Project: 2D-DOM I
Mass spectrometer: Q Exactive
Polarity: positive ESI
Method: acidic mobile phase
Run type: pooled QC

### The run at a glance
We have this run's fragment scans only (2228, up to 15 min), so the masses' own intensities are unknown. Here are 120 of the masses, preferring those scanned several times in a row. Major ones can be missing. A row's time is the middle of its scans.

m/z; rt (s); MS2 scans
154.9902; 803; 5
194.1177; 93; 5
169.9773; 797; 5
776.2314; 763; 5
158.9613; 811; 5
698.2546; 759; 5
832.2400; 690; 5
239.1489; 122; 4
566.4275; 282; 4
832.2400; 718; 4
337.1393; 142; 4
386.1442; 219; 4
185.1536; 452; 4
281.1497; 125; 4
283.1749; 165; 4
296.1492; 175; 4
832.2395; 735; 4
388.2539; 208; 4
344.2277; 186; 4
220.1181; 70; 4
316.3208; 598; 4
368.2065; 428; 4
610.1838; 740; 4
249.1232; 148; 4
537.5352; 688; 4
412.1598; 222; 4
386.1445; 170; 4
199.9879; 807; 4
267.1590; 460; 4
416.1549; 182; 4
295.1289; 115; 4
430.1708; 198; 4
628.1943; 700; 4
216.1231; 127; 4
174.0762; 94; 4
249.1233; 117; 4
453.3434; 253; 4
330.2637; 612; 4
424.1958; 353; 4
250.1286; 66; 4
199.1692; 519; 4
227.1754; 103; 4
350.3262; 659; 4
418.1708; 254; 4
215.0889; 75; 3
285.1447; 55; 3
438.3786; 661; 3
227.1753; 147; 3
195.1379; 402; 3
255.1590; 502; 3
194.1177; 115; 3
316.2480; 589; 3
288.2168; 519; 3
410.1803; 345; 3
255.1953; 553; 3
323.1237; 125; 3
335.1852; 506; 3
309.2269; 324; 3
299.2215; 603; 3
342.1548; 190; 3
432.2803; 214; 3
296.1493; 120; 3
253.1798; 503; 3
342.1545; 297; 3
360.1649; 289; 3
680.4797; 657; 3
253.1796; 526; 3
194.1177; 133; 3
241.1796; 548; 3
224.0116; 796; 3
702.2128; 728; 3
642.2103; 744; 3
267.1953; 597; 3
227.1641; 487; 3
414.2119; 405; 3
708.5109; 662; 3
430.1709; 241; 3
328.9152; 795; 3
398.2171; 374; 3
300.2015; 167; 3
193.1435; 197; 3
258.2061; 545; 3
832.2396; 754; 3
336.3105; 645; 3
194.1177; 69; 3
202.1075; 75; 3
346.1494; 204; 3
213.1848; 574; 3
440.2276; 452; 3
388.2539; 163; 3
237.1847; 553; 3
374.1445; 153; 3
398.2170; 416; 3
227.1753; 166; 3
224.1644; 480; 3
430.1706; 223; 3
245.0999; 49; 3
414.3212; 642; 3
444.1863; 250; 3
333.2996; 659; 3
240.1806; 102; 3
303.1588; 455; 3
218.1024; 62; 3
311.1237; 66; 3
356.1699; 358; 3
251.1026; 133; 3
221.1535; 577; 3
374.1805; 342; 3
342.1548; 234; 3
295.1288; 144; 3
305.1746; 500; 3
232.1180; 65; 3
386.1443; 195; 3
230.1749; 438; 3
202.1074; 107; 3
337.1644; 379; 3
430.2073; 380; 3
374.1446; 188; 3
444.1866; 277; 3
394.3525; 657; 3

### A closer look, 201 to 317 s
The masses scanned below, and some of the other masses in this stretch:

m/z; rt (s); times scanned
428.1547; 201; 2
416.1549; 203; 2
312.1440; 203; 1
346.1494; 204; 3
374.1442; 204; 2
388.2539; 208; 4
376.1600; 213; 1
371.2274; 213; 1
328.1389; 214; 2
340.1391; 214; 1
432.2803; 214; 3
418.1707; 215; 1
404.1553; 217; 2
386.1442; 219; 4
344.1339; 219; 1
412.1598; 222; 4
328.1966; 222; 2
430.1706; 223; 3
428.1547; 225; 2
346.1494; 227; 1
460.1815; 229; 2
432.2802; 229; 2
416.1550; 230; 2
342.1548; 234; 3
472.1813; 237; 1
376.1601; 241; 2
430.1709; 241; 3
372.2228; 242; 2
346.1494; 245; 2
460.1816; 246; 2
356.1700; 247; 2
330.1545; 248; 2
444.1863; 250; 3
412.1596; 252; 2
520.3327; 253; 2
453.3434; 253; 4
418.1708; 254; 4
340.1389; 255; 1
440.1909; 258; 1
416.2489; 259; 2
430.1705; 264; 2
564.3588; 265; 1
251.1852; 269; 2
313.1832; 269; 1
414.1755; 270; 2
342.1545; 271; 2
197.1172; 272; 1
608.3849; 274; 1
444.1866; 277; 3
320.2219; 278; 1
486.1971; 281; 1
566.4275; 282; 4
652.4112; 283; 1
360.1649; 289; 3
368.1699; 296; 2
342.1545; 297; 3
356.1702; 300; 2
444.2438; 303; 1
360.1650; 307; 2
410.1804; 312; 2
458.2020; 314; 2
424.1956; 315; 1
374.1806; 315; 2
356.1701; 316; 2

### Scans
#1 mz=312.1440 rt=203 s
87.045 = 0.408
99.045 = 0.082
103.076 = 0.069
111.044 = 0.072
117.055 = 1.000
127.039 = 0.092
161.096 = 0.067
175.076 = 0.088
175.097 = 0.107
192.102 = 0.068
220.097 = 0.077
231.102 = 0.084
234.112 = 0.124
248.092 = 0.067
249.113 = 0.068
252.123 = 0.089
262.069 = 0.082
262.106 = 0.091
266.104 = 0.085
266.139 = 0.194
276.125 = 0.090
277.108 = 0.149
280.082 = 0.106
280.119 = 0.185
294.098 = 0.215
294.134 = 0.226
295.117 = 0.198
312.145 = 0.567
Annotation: Assigned product ions: 117.055 C5H9O3+, 87.045 C4H7O2+. The ion is C15H22NO6+. Estimated probability 1.00.

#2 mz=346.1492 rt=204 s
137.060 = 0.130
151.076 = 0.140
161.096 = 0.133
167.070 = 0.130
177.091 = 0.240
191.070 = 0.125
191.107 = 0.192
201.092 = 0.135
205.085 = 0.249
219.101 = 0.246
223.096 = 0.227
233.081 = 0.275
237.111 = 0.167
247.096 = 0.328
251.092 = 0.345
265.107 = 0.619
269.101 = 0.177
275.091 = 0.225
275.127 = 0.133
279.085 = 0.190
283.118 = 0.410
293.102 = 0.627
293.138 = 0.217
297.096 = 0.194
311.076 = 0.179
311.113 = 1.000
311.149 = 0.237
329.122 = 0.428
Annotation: C15H24NO8+; most likely C15H20O8 as [M+NH4]+. No structure assigned. Estimated probability 0.97.

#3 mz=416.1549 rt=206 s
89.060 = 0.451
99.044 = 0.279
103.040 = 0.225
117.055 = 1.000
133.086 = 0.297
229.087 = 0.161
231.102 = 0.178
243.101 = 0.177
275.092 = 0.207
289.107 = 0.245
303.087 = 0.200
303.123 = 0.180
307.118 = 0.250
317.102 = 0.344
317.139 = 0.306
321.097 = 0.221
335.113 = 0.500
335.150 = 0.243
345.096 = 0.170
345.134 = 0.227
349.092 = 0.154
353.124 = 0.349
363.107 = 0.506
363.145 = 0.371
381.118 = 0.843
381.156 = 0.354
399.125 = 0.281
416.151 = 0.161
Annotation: C18H26NO10+; most likely C18H22O10 as [M+NH4]+. No structure assigned. Estimated probability 0.95.

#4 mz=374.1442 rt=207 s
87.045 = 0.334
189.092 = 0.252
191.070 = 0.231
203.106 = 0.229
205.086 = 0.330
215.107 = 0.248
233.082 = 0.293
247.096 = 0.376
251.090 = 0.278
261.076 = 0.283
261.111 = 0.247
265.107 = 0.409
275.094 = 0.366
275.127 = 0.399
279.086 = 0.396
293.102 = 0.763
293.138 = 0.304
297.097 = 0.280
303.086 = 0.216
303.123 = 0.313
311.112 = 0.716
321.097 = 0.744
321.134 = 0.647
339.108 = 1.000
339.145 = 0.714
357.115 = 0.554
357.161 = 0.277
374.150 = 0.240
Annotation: C16H24NO9+; most likely C16H20O9 as [M+NH4]+. No structure assigned. Estimated probability 0.97.

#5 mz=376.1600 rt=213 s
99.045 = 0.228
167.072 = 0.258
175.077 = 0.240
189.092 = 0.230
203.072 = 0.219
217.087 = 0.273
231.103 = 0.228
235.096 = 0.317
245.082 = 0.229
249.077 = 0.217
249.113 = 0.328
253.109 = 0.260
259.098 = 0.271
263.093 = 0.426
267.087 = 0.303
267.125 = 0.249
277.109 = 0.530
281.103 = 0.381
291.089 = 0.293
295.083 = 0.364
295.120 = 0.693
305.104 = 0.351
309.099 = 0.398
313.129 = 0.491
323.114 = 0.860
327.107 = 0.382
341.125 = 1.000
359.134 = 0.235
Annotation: Mass differences fit NH3 to 359.134. Assigned product ions: 323.114 C16H19O7+, 313.129 C15H21O7+, 309.099 C15H17O7+. C16H26NO9+; most likely C16H22O9 as [M+NH4]+. No structure assigned.

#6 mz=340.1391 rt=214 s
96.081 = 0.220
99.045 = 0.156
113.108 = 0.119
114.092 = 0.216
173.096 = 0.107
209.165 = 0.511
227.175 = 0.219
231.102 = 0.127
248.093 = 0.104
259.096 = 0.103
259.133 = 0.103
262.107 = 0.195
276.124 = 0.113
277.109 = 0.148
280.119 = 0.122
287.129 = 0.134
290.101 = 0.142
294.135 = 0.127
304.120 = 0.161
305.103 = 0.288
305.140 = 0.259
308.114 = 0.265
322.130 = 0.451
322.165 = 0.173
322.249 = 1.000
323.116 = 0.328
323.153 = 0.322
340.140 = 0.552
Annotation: Mass differences fit H2O to 322.130, CH4O to 308.114, H2O + NH3 to 305.103, CH2O2 to 294.135. The ion is C16H22NO7+. This ion alone may not settle the call.

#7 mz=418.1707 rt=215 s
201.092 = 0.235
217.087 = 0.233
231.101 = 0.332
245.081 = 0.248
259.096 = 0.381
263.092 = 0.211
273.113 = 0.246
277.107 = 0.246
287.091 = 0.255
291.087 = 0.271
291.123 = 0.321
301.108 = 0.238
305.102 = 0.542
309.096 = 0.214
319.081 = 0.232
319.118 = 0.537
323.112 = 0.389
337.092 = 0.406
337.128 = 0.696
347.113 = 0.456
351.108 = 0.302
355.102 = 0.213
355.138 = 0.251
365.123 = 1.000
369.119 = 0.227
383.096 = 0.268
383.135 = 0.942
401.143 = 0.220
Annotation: C18H28NO10+; most likely C18H24O10 as [M+NH4]+. No structure assigned. Estimated probability 0.93.

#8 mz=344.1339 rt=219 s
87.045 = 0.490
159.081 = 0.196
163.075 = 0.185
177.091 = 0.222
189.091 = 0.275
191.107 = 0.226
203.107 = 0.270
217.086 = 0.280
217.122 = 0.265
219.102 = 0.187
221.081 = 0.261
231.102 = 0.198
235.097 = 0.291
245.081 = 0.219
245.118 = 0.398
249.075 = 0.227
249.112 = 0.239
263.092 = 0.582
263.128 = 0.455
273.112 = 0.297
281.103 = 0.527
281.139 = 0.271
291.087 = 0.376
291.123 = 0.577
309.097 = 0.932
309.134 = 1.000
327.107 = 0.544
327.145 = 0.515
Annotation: Mass differences fit NH3 to 327.107, H2O + NH3 to 309.097. Fragment formulas: 327.107 C15H19O8+, 309.097 C15H17O7+, 263.092 C14H15O5+. C15H22NO8+; most likely C15H18O8 as [M+NH4]+. No structure assigned. Estimated probability 0.94.

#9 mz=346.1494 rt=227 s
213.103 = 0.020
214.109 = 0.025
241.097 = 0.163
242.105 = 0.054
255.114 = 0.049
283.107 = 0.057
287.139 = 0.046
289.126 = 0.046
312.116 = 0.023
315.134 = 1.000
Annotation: The ion is C15H24NO8+. This scan alone may not settle the call.

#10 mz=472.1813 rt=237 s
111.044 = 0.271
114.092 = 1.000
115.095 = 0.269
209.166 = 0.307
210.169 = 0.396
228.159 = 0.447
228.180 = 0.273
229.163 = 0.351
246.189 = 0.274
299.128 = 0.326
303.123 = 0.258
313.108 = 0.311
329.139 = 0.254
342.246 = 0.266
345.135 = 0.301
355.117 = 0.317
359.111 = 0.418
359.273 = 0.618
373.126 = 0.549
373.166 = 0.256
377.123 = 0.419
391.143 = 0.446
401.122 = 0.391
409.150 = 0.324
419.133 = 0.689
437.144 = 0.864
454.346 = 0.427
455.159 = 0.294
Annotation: Peaks explained: 419.133 C21H23O9+, 409.150 C20H25O9+, 377.123 C19H21O8+, 313.108 C18H17O5+, 299.128 C18H19O4+, 228.159 C12H22NO3+. The ion is C21H30NO11+.

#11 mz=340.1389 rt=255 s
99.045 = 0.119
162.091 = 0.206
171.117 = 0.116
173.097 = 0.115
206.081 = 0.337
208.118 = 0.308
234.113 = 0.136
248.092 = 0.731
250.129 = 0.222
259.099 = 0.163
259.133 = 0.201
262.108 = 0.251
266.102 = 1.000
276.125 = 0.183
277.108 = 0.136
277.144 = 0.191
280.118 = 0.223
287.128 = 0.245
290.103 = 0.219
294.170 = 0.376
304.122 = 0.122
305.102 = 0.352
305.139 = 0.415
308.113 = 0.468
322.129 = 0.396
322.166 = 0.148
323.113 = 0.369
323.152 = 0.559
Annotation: Mass differences fit NH3 to 323.113, H2O to 322.129, CH4O to 308.113, H2O + NH3 to 305.102. Fragments: 323.113 C16H19O7+, 322.129 C16H20NO6+, 308.113 C15H18NO6+, 305.102 C16H17O6+, 266.102 C13H16NO5+, 248.092 C13H14NO4+. C16H22NO7+; most likely C16H21NO7 as [M+H]+. No structure assigned. Estimated probability 0.75.

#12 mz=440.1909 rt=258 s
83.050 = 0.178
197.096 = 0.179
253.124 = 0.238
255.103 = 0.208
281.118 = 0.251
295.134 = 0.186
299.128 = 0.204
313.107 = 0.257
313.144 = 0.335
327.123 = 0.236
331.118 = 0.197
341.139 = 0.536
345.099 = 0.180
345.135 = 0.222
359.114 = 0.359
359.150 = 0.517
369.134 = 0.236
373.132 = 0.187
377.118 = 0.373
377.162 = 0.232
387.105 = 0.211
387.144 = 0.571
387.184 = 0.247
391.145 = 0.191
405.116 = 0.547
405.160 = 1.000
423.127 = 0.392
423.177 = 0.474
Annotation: C21H30NO9+; most likely C21H26O9 as [M+NH4]+. No structure assigned. Estimated probability 0.92.

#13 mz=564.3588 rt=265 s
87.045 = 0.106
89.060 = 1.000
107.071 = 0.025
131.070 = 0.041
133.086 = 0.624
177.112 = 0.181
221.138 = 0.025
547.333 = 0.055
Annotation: Fragment formulas: 133.086 C6H13O3+, 89.060 C4H9O2+. [M+NH4]+ of dodecaethylene glycol (C24H50O13); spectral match. OCCOCCOCCOCCOCCOCCOCCOCCOCCOCCOCCOCCO. Compound class: Organooxygen compounds.

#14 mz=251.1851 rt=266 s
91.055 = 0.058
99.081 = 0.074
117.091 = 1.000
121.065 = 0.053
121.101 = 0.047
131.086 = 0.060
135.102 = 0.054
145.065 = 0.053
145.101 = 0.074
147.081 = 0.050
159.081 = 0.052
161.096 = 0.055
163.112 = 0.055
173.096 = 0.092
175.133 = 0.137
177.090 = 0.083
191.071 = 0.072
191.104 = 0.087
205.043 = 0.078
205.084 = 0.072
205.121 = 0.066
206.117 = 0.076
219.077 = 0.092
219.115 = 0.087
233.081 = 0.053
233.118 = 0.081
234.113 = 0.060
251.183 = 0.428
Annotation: C12H27O5+; most likely C12H26O5 as [M+H]+. No structure assigned. Estimated probability 0.97. Likely class: Organooxygen compounds.

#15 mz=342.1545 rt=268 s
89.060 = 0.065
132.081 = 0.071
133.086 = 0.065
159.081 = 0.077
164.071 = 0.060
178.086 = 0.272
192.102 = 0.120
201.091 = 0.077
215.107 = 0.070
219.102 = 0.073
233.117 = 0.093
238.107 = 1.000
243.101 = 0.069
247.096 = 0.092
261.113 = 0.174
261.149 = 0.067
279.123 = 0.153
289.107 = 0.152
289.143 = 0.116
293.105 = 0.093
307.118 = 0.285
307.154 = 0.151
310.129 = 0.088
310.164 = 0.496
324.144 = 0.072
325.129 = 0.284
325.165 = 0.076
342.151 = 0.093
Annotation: The ion is C16H24NO7+. Estimated probability 1.00.

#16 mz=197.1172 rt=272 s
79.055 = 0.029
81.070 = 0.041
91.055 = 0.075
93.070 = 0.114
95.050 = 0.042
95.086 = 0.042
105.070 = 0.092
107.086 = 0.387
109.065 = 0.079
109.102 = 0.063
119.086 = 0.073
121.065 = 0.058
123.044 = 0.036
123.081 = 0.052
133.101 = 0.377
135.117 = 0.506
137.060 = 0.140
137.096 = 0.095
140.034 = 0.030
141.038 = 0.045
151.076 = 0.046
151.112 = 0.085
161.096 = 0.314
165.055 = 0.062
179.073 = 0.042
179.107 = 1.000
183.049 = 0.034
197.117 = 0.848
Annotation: Putatively Loliolide (C11H16O3, [M+H]+): CC1(C)CC(O)CC2(C)OC(=O)C=C12. Class: Organoheterocyclic compounds > Benzofurans.

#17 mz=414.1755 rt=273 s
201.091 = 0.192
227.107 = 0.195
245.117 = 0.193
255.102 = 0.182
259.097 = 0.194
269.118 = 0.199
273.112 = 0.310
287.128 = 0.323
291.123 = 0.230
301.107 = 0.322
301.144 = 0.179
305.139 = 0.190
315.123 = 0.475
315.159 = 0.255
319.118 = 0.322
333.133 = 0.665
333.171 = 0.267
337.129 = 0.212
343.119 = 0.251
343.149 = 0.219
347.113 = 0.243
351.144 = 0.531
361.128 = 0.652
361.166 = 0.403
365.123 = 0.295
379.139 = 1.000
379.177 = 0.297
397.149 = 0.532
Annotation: C19H28NO9+; most likely C19H24O9 as [M+NH4]+. No structure assigned. Estimated probability 0.97.

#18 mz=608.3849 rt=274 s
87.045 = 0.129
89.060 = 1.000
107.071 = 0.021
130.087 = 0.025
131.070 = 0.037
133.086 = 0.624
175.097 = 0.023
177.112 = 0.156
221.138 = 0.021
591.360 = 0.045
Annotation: Level 3: C26H54O14 | [M+NH4]+ | HO-PEG13-OH or isomer | OCCOCCOCCOCCOCCOCCOCCOCCOCCOCCOCCOCCOCCO

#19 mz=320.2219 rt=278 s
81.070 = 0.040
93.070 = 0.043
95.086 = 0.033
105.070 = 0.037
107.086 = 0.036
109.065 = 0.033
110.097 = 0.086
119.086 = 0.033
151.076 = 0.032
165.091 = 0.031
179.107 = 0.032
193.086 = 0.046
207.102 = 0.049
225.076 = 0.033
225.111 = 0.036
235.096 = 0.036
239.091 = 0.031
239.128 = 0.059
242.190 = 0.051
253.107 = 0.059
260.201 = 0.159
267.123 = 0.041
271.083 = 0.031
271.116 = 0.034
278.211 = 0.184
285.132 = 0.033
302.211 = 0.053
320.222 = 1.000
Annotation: C19H30NO3+; most likely C19H29NO3 as [M+H]+. No structure assigned. Estimated probability 0.82.

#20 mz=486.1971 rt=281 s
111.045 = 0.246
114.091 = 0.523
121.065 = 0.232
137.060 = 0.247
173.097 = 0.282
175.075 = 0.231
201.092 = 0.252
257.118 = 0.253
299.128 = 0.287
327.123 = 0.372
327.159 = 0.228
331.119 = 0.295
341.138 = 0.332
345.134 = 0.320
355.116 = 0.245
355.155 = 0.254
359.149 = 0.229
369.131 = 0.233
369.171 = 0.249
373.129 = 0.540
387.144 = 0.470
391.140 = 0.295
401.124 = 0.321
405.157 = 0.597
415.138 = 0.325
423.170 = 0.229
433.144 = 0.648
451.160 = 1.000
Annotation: Best ion formula, uncertain: C22H32NO11+. Estimated probability 0.89.

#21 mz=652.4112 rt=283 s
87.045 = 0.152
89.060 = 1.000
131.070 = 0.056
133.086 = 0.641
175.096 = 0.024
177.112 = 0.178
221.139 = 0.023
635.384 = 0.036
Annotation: Fragment formulas: 177.112 C8H17O4+, 133.086 C6H13O3+, 89.060 C4H9O2+, 87.045 C4H7O2+. [M+NH4]+ of C28H58O15. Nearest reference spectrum HO-PEG14-OH, OCCOCCOCCOCCOCCOCCOCCOCCOCCOCCOCCOCCOCCOCCO; the fit is partial, so an isomer is as likely.

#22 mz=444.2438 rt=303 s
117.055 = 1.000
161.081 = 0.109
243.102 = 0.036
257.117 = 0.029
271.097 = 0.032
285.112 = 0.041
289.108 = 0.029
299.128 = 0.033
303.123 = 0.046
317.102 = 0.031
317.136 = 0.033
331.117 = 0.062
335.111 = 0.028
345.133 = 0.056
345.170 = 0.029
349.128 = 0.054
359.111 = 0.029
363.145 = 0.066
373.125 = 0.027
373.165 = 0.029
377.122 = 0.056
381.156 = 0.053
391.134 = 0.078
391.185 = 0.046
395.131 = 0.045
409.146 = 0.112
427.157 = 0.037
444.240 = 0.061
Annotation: Assigned product ions: 161.081 C7H13O4+, 117.055 C5H9O3+. Tentatively COC(=O)COCCOCCOCCOCCOCCOCCOCC(=O)OC or a related isomer (C18H34O11, [M+NH4]+). Estimated probability 0.52. Likely class: Carboxylic acids and derivatives.
Ranked candidates for C18H34O11 [M+NH4]+: COC(=O)COCCOCCOCCOCCOCCOCCOCC(=O)OC 0.34; O=C(O)CCOCCOCCOCCOCCOCCOCCOCCC(=O)O 0.04; none of these 0.62

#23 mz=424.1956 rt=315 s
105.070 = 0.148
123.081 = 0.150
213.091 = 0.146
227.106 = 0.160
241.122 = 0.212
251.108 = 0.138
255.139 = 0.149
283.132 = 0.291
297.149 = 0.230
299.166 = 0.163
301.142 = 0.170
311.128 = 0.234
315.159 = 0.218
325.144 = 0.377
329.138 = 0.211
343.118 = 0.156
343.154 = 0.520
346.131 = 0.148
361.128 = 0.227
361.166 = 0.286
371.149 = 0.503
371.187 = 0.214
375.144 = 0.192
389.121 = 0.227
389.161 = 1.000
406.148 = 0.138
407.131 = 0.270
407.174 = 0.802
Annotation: C21H30NO8+; most likely C21H26O8 as [M+NH4]+. No structure assigned. Estimated probability 0.87.

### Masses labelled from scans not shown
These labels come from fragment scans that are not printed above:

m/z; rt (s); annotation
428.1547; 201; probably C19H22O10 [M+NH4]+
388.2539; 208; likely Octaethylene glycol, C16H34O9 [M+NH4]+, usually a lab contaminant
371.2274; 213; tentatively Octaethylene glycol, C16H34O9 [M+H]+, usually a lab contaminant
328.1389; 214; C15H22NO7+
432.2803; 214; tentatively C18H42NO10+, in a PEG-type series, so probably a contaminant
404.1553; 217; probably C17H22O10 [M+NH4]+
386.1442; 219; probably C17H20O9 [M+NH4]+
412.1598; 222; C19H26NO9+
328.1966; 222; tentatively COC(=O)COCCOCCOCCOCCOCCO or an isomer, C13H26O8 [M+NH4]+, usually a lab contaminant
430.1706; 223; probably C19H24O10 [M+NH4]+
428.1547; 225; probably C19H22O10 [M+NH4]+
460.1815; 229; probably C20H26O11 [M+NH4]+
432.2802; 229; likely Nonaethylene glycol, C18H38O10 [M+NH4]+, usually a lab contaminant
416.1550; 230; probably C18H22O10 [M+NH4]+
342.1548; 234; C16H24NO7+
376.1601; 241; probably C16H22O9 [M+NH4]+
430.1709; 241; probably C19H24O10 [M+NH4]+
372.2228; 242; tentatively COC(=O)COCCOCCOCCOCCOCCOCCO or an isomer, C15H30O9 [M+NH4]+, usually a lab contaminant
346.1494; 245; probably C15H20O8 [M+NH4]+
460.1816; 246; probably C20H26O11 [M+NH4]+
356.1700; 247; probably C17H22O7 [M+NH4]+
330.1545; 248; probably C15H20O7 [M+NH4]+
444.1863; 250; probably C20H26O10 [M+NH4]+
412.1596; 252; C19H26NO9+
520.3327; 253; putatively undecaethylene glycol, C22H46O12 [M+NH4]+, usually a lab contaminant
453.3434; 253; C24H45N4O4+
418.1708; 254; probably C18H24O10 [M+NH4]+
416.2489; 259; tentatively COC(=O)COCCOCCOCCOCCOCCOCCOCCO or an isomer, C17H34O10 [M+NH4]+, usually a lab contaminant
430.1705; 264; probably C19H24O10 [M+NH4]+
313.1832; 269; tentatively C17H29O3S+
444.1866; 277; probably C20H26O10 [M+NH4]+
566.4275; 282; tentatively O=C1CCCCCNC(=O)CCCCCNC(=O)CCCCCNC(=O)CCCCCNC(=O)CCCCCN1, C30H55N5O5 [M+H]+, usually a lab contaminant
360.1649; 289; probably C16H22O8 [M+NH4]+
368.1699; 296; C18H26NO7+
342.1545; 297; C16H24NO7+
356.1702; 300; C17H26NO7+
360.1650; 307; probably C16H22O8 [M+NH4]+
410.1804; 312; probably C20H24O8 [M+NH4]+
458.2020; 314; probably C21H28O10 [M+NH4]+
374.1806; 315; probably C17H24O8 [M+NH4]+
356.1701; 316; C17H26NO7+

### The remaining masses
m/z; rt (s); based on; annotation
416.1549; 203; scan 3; probably C18H22O10 [M+NH4]+
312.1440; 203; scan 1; C15H22NO6+
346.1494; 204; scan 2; probably C15H20O8 [M+NH4]+
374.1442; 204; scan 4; probably C16H20O9 [M+NH4]+
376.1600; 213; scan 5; probably C16H22O9 [M+NH4]+
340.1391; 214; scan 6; probably C16H22NO7+
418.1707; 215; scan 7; probably C18H24O10 [M+NH4]+
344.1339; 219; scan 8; probably C15H18O8 [M+NH4]+
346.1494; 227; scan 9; probably C15H24NO8+
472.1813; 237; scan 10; probably C21H30NO11+
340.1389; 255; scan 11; probably C16H21NO7 [M+H]+
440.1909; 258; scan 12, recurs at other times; probably C21H26O9 [M+NH4]+ (perhaps background, or a peak's tail)
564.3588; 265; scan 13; putatively dodecaethylene glycol, C24H50O13 [M+NH4]+, usually a lab contaminant
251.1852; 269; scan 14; probably C12H26O5 [M+H]+
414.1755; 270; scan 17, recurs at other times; probably C19H24O9 [M+NH4]+ (perhaps background, or a peak's tail)
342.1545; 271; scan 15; C16H24NO7+
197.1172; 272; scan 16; putatively Loliolide, C11H16O3 [M+H]+
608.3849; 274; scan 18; tentatively HO-PEG13-OH or an isomer, C26H54O14 [M+NH4]+, usually a lab contaminant
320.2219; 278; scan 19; probably C19H29NO3 [M+H]+
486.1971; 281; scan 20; tentatively C22H32NO11+
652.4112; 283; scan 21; tentatively HO-PEG14-OH or an isomer, C28H58O15 [M+NH4]+, usually a lab contaminant
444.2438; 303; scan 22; tentatively COC(=O)COCCOCCOCCOCCOCCOCCOCC(=O)OC or an isomer, C18H34O11 [M+NH4]+, usually a lab contaminant
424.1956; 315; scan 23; probably C21H26O8 [M+NH4]+